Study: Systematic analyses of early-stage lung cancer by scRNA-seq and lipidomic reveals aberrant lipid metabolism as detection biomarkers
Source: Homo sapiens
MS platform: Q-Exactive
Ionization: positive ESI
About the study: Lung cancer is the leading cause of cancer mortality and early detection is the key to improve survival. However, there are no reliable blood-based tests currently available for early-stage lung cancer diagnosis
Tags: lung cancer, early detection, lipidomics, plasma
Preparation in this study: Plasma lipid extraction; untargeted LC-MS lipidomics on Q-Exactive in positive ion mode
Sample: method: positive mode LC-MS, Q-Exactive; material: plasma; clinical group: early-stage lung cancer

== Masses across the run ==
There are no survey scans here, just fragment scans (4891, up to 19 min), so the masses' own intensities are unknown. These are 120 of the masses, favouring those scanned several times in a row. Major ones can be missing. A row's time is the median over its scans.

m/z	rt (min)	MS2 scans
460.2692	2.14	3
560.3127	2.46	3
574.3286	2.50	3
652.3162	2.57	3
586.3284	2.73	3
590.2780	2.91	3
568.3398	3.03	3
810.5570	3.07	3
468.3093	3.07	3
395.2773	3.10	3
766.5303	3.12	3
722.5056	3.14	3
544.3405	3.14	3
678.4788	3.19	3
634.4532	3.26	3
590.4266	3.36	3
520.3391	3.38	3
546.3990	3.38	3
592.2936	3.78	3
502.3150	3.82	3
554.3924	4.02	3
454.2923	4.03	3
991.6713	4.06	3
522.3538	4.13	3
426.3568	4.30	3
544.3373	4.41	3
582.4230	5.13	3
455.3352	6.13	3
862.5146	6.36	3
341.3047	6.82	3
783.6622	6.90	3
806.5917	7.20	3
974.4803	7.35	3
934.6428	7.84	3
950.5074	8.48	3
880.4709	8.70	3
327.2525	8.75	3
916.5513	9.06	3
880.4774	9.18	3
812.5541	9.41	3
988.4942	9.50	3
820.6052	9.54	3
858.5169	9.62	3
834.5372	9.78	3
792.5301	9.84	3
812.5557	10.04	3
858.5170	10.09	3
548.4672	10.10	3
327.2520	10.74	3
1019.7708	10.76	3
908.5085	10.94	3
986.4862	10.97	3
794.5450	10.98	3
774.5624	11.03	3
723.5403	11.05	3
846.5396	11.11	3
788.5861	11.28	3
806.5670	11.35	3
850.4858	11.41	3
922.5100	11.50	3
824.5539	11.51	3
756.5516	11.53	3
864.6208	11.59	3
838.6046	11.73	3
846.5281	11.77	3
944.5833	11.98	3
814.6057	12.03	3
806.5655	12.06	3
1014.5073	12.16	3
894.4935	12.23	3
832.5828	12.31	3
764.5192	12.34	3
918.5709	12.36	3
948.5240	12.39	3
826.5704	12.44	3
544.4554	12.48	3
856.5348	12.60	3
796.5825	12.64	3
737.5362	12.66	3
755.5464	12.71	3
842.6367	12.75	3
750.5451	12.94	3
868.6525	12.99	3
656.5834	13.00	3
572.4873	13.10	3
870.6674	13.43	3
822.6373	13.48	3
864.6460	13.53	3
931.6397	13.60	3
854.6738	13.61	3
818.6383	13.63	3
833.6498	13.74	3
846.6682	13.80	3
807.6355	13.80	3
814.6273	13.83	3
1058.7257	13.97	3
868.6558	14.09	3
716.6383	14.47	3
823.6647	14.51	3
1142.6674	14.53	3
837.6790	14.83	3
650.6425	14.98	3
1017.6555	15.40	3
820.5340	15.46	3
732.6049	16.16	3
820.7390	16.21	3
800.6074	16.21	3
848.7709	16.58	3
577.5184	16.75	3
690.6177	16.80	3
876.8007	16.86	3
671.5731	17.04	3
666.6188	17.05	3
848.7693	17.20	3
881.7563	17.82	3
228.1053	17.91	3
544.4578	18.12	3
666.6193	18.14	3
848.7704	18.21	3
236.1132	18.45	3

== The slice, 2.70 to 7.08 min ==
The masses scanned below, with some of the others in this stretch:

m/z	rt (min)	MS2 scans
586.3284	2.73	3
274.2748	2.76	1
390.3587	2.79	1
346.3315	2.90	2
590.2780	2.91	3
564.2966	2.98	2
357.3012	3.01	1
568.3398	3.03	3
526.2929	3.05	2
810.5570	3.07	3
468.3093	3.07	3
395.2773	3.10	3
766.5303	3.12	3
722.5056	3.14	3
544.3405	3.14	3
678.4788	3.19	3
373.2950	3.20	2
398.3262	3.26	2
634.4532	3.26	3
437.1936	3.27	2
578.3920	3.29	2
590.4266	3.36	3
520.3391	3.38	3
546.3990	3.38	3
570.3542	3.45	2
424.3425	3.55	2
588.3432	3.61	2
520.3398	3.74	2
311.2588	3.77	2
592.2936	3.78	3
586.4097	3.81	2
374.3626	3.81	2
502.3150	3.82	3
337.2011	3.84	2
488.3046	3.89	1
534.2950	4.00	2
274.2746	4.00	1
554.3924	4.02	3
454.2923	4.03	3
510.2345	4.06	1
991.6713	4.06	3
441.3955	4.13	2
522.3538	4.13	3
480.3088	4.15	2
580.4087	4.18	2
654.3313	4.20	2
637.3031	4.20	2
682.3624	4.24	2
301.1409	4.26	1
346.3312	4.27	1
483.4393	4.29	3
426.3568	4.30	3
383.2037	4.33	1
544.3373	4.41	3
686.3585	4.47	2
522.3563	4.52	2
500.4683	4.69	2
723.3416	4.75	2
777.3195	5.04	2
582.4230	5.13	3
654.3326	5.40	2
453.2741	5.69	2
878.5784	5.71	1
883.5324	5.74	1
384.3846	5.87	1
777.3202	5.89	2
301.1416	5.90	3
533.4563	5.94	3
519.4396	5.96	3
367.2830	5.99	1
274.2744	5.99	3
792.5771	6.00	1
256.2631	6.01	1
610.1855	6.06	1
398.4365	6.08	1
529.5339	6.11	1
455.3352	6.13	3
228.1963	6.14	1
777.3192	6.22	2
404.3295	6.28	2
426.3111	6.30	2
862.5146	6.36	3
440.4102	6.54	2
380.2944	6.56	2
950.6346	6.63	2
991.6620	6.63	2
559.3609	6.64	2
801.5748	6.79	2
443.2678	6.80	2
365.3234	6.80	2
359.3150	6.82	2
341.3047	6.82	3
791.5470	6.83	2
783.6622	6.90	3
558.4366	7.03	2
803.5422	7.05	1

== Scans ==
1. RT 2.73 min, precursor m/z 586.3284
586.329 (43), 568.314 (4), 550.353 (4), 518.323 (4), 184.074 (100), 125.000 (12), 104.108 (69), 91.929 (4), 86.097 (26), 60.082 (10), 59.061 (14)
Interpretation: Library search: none. No formula scored well. Low-mass fragments fit 104.108 C5H14NO+, 86.097 C5H12N+, 60.082 C3H10N+, 59.061 C2H7N2+. Commonly read as 104.108 (choline), though other structures fit.

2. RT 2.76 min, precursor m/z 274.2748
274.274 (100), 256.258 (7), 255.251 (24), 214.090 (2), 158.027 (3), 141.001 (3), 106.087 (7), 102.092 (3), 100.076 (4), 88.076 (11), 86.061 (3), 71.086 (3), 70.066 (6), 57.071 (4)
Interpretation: Tentative composition C16H36NO2+. Confidence 0.80. Class: Fatty Acyls.
Peaks:
57.071 C4H9+
71.086 C5H11+
274.274 precursor

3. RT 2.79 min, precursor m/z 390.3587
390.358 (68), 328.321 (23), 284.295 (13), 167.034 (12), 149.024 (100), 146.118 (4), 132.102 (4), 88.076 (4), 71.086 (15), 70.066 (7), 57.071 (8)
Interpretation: Composition C22H48NO4+; not identified further.

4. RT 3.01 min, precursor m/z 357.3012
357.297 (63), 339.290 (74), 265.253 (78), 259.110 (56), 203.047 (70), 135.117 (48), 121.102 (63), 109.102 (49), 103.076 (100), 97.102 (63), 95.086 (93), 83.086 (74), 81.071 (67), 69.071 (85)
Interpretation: Formula only (level 4): C21H40O4, [M+H]+.
Peaks:
69.071 C5H9+
81.071 C6H9+
83.086 C6H11+
95.086 C7H11+
97.102 C7H13+
103.076 C5H11O2+
109.102 C8H13+
121.102 C9H13+
135.117 C10H15+
265.253 C18H33O+
339.290 C21H39O3+

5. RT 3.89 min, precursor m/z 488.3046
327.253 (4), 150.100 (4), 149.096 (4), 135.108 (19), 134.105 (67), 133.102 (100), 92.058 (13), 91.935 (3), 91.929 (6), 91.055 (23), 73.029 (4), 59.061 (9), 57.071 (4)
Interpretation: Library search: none. No formula scored well. Low-mass fragments fit 91.055 C7H7+, 59.061 C2H7N2+. Commonly read as 91.055 (benzyl or tropylium), though other structures fit.

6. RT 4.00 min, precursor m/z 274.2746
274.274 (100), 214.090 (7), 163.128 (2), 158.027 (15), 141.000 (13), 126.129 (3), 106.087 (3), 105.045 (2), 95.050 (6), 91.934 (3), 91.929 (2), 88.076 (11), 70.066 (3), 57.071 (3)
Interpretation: Composition C16H36NO2+; not identified further.

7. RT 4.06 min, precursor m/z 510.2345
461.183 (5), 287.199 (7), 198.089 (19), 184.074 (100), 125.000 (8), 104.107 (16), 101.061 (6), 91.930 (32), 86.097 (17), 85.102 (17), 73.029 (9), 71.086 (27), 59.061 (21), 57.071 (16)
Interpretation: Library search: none. No formula scored well. Low-mass fragments fit 104.107 C5H14NO+, 86.097 C5H12N+, 85.102 C6H13+, 73.029 C3H5O2+, 71.086 C5H11+, 59.061 C2H7N2+, 57.071 C4H9+. Commonly read as 104.107 (choline), though other structures fit.

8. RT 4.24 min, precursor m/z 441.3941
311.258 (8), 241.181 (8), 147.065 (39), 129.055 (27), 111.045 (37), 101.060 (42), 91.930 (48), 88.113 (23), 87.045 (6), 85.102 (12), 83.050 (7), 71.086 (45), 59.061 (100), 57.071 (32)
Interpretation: Ion C27H53O4+, likely [M+H]+ of C27H52O4; structure open. Confidence 0.89. Class: Fatty Acyls.
Peaks:
57.071 C4H9+
71.086 C5H11+
83.050 C5H7O+
85.102 C6H13+
87.045 C4H7O2+
101.060 C5H9O2+
111.045 C6H7O2+
129.055 C6H9O3+
147.065 C6H11O4+
241.181 C14H25O3+
311.258 C19H35O3+
Ranked candidates for C27H52O4 [M+H]+:
CCCCCCCCCCCCCOC(=O)CCCCC(=O)OCCCCCCCC (in silico): 0.14
something else: 0.86

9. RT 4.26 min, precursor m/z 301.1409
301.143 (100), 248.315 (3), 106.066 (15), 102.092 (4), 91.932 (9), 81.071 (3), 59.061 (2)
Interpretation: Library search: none. No formula scored well. Low-mass fragments fit 106.066 C7H8N+, 81.071 C6H9+, 59.061 C2H7N2+.

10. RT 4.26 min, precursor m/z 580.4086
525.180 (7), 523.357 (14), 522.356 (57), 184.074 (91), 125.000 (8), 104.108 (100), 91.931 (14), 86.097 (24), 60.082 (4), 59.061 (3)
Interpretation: Tentative composition C28H59N3O7P+. Confidence 0.74.
Peaks:
86.097 C5H12N+
104.108 C5H14NO+
522.356 C26H53NO7P+

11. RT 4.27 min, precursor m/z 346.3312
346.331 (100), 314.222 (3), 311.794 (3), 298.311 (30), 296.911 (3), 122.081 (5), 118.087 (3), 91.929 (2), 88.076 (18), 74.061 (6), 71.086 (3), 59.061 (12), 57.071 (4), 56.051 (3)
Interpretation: Composition C20H44NO3+; not identified further. Confidence 0.98.
Peaks:
56.051 C3H6N+
57.071 C4H9+
71.086 C5H11+
74.061 C3H8NO+
88.076 C4H10NO+
118.087 C5H12NO2+
122.081 C4H12NO3+
298.311 C19H40NO+
346.331 precursor

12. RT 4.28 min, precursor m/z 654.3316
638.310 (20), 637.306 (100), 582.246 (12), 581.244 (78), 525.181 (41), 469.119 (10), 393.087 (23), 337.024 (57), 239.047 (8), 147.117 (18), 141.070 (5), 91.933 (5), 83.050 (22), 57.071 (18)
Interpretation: [M+NH4]+ of C33H50O8P2; best candidate, uncertain: CC(C)(C)c1ccc(OP2(=O)OCC3(CO2)COP(=O)(Oc2ccc(C(C)(C)C)cc2C(C)(C)C)OC3)c(C(C)(C)C)c1. Confidence 0.50.
Peaks:
57.071 C4H9+
83.050 C5H7O+
141.070 C11H9+
147.117 C11H15+
393.087 C15H23O8P2+
469.119 C21H27O8P2+
525.181 C25H35O8P2+
581.244 C29H43O8P2+
637.306 C33H51O8P2+
Ranked candidates for C33H50O8P2 [M+NH4]+:
CC(C)(C)c1ccc(OP2(=O)OCC3(CO2)COP(=O)(Oc2ccc(C(C)(C)C)cc2C(C)(C)C)OC3)c(C(C)(C)C)c1: 0.50
something else: 0.50

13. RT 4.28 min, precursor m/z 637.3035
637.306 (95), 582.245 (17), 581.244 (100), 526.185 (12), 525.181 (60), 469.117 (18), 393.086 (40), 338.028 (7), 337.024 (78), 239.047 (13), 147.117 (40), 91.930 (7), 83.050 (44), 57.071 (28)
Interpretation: Appears at about the same time as scan 12, and together they fit one molecule, C33H50O8P2, as [M+NH4]+ there and [M+H]+ here. That would make the ion C33H51O8P2+.
Peaks:
57.071 C4H9+
83.050 C5H7O+
147.117 C11H15+
393.086 C15H23O8P2+
469.117 C21H27O8P2+
525.181 C25H35O8P2+
581.244 C29H43O8P2+
637.306 precursor

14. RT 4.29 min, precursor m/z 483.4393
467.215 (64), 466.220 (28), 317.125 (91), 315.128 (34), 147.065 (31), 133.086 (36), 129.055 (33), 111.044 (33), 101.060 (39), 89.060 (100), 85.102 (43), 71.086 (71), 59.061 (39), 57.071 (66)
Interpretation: Tentative composition C30H59O4+. Confidence 0.57. Class: Fatty Acyls.
Peaks:
57.071 C4H9+
71.086 C5H11+
85.102 C6H13+
101.060 C5H9O2+
111.044 C6H7O2+
129.055 C6H9O3+
147.065 C6H11O4+
Ranked candidates for C30H58O4 [M+H]+:
didodecyl hexanedioate, CCCCCCCCCCCCOC(=O)CCCCC(=O)OCCCCCCCCCCCC: 0.05
bis(10-methylundecyl) hexanedioate, CC(C)CCCCCCCCCOC(=O)CCCCC(=O)OCCCCCCCCCC(C)C: 0.05
something else: 0.90

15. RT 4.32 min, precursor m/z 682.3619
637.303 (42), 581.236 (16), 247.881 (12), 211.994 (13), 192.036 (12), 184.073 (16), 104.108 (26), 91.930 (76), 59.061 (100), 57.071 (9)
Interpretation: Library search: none. No formula scored well. Neutral losses: C2H7N to 637.303. Low-mass fragments fit 104.108 C5H14NO+, 59.061 C2H7N2+, 57.071 C4H9+. Commonly read as 104.108 (choline), though other structures fit.

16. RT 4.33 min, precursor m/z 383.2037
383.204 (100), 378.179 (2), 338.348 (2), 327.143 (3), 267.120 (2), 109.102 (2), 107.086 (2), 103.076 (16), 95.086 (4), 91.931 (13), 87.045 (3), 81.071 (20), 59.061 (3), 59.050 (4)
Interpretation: [M+Na]+ of C18H32O7; best candidate, uncertain: Tributyl citrate, CCCCOC(=O)CC(O)(CC(=O)OCCCC)C(=O)OCCCC. This ion alone may not settle the call. Confidence 0.70.
Peaks:
59.050 C3H7O+
81.071 C6H9+
87.045 C4H7O2+
95.086 C7H11+
103.076 C5H11O2+
107.086 C8H11+
109.102 C8H13+
267.120 C12H20NaO5+
327.143 C14H24NaO7+
383.204 precursor

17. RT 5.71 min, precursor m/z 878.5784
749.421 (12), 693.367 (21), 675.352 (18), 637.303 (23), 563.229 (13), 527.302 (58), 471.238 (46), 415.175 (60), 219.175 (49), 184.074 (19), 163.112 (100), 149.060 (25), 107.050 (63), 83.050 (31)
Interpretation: Ion C52H80NO10+, likely [M+NH4]+ of C52H76O10; structure open. Confidence 0.76. Class: Benzene and substituted derivatives.
Peaks:
83.050 C5H7O+
107.050 C7H7O+
149.060 C9H9O2+
163.112 C11H15O+
219.175 C15H23O+
527.302 C31H43O7+
637.303 C36H45O10+
693.367 C40H53O10+

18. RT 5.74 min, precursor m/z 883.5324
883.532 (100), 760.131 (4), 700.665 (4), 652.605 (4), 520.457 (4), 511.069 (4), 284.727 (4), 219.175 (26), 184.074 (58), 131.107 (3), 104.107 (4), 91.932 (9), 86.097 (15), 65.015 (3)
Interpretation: Comes out with scan 17, and together they fit one molecule, C52H76O10, as [M+NH4]+ there and [M+Na]+ here. Going by this scan only: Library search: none. No formula scored well. Low-mass fragments fit 104.107 C5H14NO+, 86.097 C5H12N+.

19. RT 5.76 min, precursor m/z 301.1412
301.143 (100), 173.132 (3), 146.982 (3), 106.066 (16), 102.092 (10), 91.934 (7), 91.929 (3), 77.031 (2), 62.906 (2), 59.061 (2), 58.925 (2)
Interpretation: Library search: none. No formula scored well. Low-mass fragments fit 106.066 C7H8N+, 59.061 C2H7N2+.

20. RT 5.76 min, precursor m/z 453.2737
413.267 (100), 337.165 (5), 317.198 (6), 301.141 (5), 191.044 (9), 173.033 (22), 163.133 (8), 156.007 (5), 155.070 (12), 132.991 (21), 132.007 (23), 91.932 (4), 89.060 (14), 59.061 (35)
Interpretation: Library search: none. No formula scored well. Low-mass fragments fit 163.133 C8H19O3+, 89.060 C4H9O2+, 59.061 C2H7N2+.

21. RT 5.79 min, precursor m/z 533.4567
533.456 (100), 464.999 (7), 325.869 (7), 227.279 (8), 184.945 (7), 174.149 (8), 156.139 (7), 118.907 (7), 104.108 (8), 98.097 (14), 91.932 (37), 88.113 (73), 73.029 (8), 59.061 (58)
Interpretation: Composition C32H62NaO4+; not identified further. This ion alone may not settle the call. Some main peaks are unassigned, so the spectrum may be mixed.

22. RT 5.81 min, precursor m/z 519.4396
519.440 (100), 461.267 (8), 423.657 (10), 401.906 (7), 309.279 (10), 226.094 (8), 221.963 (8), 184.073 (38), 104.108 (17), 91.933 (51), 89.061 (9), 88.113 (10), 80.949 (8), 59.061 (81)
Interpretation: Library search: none. No formula scored well. Low-mass fragments fit 104.108 C5H14NO+, 89.061 C4H9O2+, 88.113 C5H14N+, 59.061 C2H7N2+. Commonly read as 104.108 (choline), though other structures fit.

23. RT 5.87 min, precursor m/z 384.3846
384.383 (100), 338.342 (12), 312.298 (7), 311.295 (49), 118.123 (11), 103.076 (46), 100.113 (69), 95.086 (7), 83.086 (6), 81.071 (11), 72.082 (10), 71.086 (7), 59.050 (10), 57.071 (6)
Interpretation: [M+H]+ of C24H49NO2; a weak lead is Diethylaminoethyl stearate, CCCCCCCCCCCCCCCCCC(=O)OCCN(CC)CC or something close to it. Confidence 0.59. Class: Fatty Acyls.
Peaks:
57.071 C4H9+
59.050 C3H7O+
71.086 C5H11+
72.082 C4H10N+
81.071 C6H9+
83.086 C6H11+
95.086 C7H11+
100.113 C6H14N+
103.076 C5H11O2+
118.123 C6H16NO+
311.295 C20H39O2+
338.342 C22H44NO+
384.383 precursor

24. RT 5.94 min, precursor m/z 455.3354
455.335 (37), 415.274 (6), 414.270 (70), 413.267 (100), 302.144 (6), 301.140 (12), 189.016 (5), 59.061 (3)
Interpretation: Tentative composition C24H48NaO6+. This ion alone may not settle the call. Some main peaks are unassigned, so the spectrum may be mixed.

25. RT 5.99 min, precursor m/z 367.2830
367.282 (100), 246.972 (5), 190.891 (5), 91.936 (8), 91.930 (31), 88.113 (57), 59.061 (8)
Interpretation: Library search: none. No formula scored well. Low-mass fragments fit 88.113 C5H14N+, 59.061 C2H7N2+.

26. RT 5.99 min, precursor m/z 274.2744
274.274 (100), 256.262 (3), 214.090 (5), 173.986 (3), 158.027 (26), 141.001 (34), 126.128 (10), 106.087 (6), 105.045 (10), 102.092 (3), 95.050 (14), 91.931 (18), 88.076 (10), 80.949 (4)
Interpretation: Composition C16H36NO2+; not identified further.

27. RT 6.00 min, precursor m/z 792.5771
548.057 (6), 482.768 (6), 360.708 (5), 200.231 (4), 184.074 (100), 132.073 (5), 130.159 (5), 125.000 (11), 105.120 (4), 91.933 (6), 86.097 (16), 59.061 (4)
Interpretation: Probably PC 34:1;O2, C42H82NO10P, as [M+H]+. Confidence 0.90.
Peaks:
86.097 C5H12N+
125.000 C2H6O4P+
130.159 C8H20N+
184.074 C5H15NO4P+

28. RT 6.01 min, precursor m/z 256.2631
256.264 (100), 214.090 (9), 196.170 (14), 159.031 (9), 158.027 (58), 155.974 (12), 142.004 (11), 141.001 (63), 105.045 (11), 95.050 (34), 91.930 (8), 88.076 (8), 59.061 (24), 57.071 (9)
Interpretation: Tentative composition C16H34NO+. Some main peaks are unassigned, so the spectrum may be mixed.

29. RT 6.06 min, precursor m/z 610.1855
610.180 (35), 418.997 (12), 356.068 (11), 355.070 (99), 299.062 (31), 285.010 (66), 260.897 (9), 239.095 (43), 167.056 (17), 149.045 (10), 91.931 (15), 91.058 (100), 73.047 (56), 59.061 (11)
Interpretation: Reads as siloxane background ion. Confidence 0.95.

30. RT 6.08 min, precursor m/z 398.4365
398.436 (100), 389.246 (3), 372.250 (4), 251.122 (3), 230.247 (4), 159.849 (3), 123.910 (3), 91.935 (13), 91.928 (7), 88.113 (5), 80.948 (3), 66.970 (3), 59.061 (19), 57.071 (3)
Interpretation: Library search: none. No formula scored well. Low-mass fragments fit 88.113 C5H14N+, 59.061 C2H7N2+, 57.071 C4H9+.

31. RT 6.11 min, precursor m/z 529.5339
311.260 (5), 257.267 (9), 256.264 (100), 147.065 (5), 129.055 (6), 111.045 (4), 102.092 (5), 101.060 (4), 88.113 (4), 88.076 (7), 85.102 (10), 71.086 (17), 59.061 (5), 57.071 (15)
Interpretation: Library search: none. No formula scored well. Low-mass fragments fit 88.076 C4H10NO+, 85.102 C6H13+, 71.086 C5H11+, 59.061 C2H7N2+, 57.071 C4H9+.

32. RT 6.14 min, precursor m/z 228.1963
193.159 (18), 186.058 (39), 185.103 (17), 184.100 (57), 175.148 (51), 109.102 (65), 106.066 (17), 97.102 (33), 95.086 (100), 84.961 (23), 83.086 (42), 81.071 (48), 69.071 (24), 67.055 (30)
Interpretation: [M+H]+ of C13H25NO2; a weak lead is 13-aminotridec-8-enoic acid, NCCCCC=CCCCCCCC(=O)O or something close to it. Confidence 0.62. Class: Fatty Acyls.
Peaks:
67.055 C5H7+
69.071 C5H9+
81.071 C6H9+
83.086 C6H11+
95.086 C7H11+
97.102 C7H13+
106.066 C7H8N+
109.102 C8H13+
175.148 C13H19+
193.159 C13H21O+

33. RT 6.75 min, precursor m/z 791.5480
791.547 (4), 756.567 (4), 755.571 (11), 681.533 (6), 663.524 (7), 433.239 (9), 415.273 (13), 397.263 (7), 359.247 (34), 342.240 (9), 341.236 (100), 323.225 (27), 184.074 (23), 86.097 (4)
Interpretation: Tentative composition C44H81NaO8P+. This ion alone may not settle the call. Confidence 0.89.
Peaks:
323.225 C19H31O4+

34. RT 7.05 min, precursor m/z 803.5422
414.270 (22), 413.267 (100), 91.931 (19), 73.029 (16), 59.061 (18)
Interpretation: Tentative composition C48H76NaO8+. Confidence 0.77.
Peaks:
73.029 C3H5O2+
413.267 C24H38NaO4+

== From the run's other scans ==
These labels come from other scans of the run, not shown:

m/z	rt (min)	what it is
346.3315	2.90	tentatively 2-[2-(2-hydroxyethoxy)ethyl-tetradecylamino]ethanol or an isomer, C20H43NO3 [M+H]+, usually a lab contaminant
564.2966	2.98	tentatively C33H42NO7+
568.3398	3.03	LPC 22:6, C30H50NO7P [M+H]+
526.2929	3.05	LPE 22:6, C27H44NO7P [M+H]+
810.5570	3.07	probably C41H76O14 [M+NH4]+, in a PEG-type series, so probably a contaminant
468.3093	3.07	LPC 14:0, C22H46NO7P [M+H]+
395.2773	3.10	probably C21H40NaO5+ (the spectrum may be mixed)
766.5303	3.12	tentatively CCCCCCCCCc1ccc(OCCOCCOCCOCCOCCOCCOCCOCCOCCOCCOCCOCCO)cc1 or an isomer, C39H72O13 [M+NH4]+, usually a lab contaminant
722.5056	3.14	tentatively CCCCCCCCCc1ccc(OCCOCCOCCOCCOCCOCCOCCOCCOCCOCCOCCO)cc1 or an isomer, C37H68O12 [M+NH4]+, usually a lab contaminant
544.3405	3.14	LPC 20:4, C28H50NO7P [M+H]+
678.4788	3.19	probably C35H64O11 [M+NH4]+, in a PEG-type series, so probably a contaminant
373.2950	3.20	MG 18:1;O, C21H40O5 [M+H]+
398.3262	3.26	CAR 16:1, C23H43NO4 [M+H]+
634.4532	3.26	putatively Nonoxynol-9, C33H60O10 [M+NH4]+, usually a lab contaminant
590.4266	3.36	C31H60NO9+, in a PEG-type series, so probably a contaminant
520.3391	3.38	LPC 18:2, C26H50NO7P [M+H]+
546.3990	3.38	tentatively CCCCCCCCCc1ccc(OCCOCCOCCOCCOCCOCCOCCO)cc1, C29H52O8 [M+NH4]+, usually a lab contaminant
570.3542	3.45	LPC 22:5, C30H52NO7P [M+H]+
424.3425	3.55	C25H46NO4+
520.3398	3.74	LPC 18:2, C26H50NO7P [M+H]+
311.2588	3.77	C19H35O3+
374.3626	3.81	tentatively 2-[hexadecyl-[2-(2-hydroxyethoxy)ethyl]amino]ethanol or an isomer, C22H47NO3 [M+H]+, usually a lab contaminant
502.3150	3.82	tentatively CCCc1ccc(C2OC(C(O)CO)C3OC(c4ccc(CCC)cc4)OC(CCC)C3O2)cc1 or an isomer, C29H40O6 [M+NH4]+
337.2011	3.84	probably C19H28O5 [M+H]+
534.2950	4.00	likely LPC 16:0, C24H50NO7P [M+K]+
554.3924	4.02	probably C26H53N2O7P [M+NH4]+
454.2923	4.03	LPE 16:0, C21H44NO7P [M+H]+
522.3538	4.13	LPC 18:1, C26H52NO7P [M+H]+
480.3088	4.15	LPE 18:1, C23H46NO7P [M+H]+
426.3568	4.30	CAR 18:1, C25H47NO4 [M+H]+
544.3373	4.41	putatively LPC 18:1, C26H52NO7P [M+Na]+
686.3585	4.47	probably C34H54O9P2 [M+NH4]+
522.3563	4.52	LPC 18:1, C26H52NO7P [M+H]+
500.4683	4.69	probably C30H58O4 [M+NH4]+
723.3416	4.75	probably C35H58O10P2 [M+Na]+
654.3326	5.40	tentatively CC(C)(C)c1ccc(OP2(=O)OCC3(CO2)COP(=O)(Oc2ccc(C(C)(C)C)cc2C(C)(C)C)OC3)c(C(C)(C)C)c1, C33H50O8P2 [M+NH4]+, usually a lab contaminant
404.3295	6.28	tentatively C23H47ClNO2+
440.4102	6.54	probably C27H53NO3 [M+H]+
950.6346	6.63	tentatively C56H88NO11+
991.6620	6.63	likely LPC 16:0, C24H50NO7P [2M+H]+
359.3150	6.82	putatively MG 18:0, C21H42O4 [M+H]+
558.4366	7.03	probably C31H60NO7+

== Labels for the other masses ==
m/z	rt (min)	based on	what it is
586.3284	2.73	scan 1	unknown
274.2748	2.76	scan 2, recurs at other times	tentatively C16H36NO2+ (perhaps background, or a peak's tail)
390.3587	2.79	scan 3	probably C22H48NO4+
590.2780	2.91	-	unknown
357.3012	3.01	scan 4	probably C21H40O4 [M+H]+
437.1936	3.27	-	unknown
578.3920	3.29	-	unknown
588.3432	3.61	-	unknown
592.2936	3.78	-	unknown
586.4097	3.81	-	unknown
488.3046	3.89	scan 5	unknown
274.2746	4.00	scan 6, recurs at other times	probably C16H36NO2+ (perhaps background, or a peak's tail)
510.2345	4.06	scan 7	unknown
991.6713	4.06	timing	probably [2M+H]+ of the molecule that gives 534.2950 (likely LPC 16:0)
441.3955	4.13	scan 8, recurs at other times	probably C27H52O4 [M+H]+ (perhaps background, or a peak's tail)
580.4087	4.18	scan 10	tentatively C28H59N3O7P+
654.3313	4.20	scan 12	tentatively CC(C)(C)c1ccc(OP2(=O)OCC3(CO2)COP(=O)(Oc2ccc(C(C)(C)C)cc2C(C)(C)C)OC3)c(C(C)(C)C)c1, C33H50O8P2 [M+NH4]+, usually a lab contaminant
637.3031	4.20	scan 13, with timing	probably [M+H]+ of the molecule that gives 654.3313 (C33H50O8P2), usually a lab contaminant
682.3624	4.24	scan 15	unknown
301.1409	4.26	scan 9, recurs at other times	unknown (perhaps background, or a peak's tail)
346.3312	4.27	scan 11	C20H44NO3+
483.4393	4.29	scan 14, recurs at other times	tentatively C30H59O4+ (perhaps background, or a peak's tail)
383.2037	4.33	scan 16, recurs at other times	tentatively Tributyl citrate, C18H32O7 [M+Na]+, usually a lab contaminant (perhaps background, or a peak's tail)
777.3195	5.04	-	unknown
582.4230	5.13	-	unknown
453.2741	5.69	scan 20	unknown
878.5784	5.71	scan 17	probably C52H76O10 [M+NH4]+
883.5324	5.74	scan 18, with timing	probably [M+Na]+ of the molecule that gives 878.5784 (C52H76O10)
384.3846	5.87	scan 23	tentatively Diethylaminoethyl stearate or an isomer, C24H49NO2 [M+H]+, usually a lab contaminant
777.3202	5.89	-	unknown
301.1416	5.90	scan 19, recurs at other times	unknown (perhaps background, or a peak's tail)
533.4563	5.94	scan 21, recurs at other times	probably C32H62NaO4+ (the spectrum may be mixed) (perhaps background, or a peak's tail)
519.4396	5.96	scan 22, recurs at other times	unknown (perhaps background, or a peak's tail)
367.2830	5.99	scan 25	unknown
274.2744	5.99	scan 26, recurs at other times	probably C16H36NO2+ (perhaps background, or a peak's tail)
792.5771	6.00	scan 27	likely PC 34:1;O2, C42H82NO10P [M+H]+
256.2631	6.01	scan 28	tentatively C16H34NO+ (the spectrum may be mixed)
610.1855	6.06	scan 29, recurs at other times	probably a siloxane background ion (perhaps background, or a peak's tail)
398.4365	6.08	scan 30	unknown
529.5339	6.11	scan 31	unknown
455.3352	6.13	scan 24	tentatively C24H48NaO6+ (the spectrum may be mixed)
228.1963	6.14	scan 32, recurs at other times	tentatively 13-aminotridec-8-enoic acid or an isomer, C13H25NO2 [M+H]+ (perhaps background, or a peak's tail)
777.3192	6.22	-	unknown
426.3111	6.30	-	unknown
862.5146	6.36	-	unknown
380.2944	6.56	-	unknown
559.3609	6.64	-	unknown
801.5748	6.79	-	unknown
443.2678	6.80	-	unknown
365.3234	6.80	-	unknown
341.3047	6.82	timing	probably [M+H-H2O]+ of the molecule that gives 359.3150 (putatively MG 18:0)
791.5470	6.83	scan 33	tentatively C44H81NaO8P+
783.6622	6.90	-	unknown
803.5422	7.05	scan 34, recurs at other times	tentatively C48H76NaO8+ (perhaps background, or a peak's tail)

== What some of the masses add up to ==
- At 4.00 min, 2 masses probably come from one molecule, likely LPC 16:0 (C24H50NO7P): 534.2950 [M+K]+ and 991.6713 [2M+H]+.
- At 4.20 min, 2 masses probably come from one molecule, tentatively CC(C)(C)c1ccc(OP2(=O)OCC3(CO2)COP(=O)(Oc2ccc(C(C)(C)C)cc2C(C)(C)C)OC3)c(C(C)(C)C)c1 (C33H50O8P2), usually a lab contaminant: 654.3313 [M+NH4]+ and 637.3031 [M+H]+.
- At 5.71 min, 2 masses probably come from one molecule, C52H76O10: 878.5784 [M+NH4]+ and 883.5324 [M+Na]+.
- At 6.82 min, 2 masses probably come from one molecule, putatively MG 18:0 (C21H42O4): 359.3150 [M+H]+ and 341.3047 [M+H-H2O]+.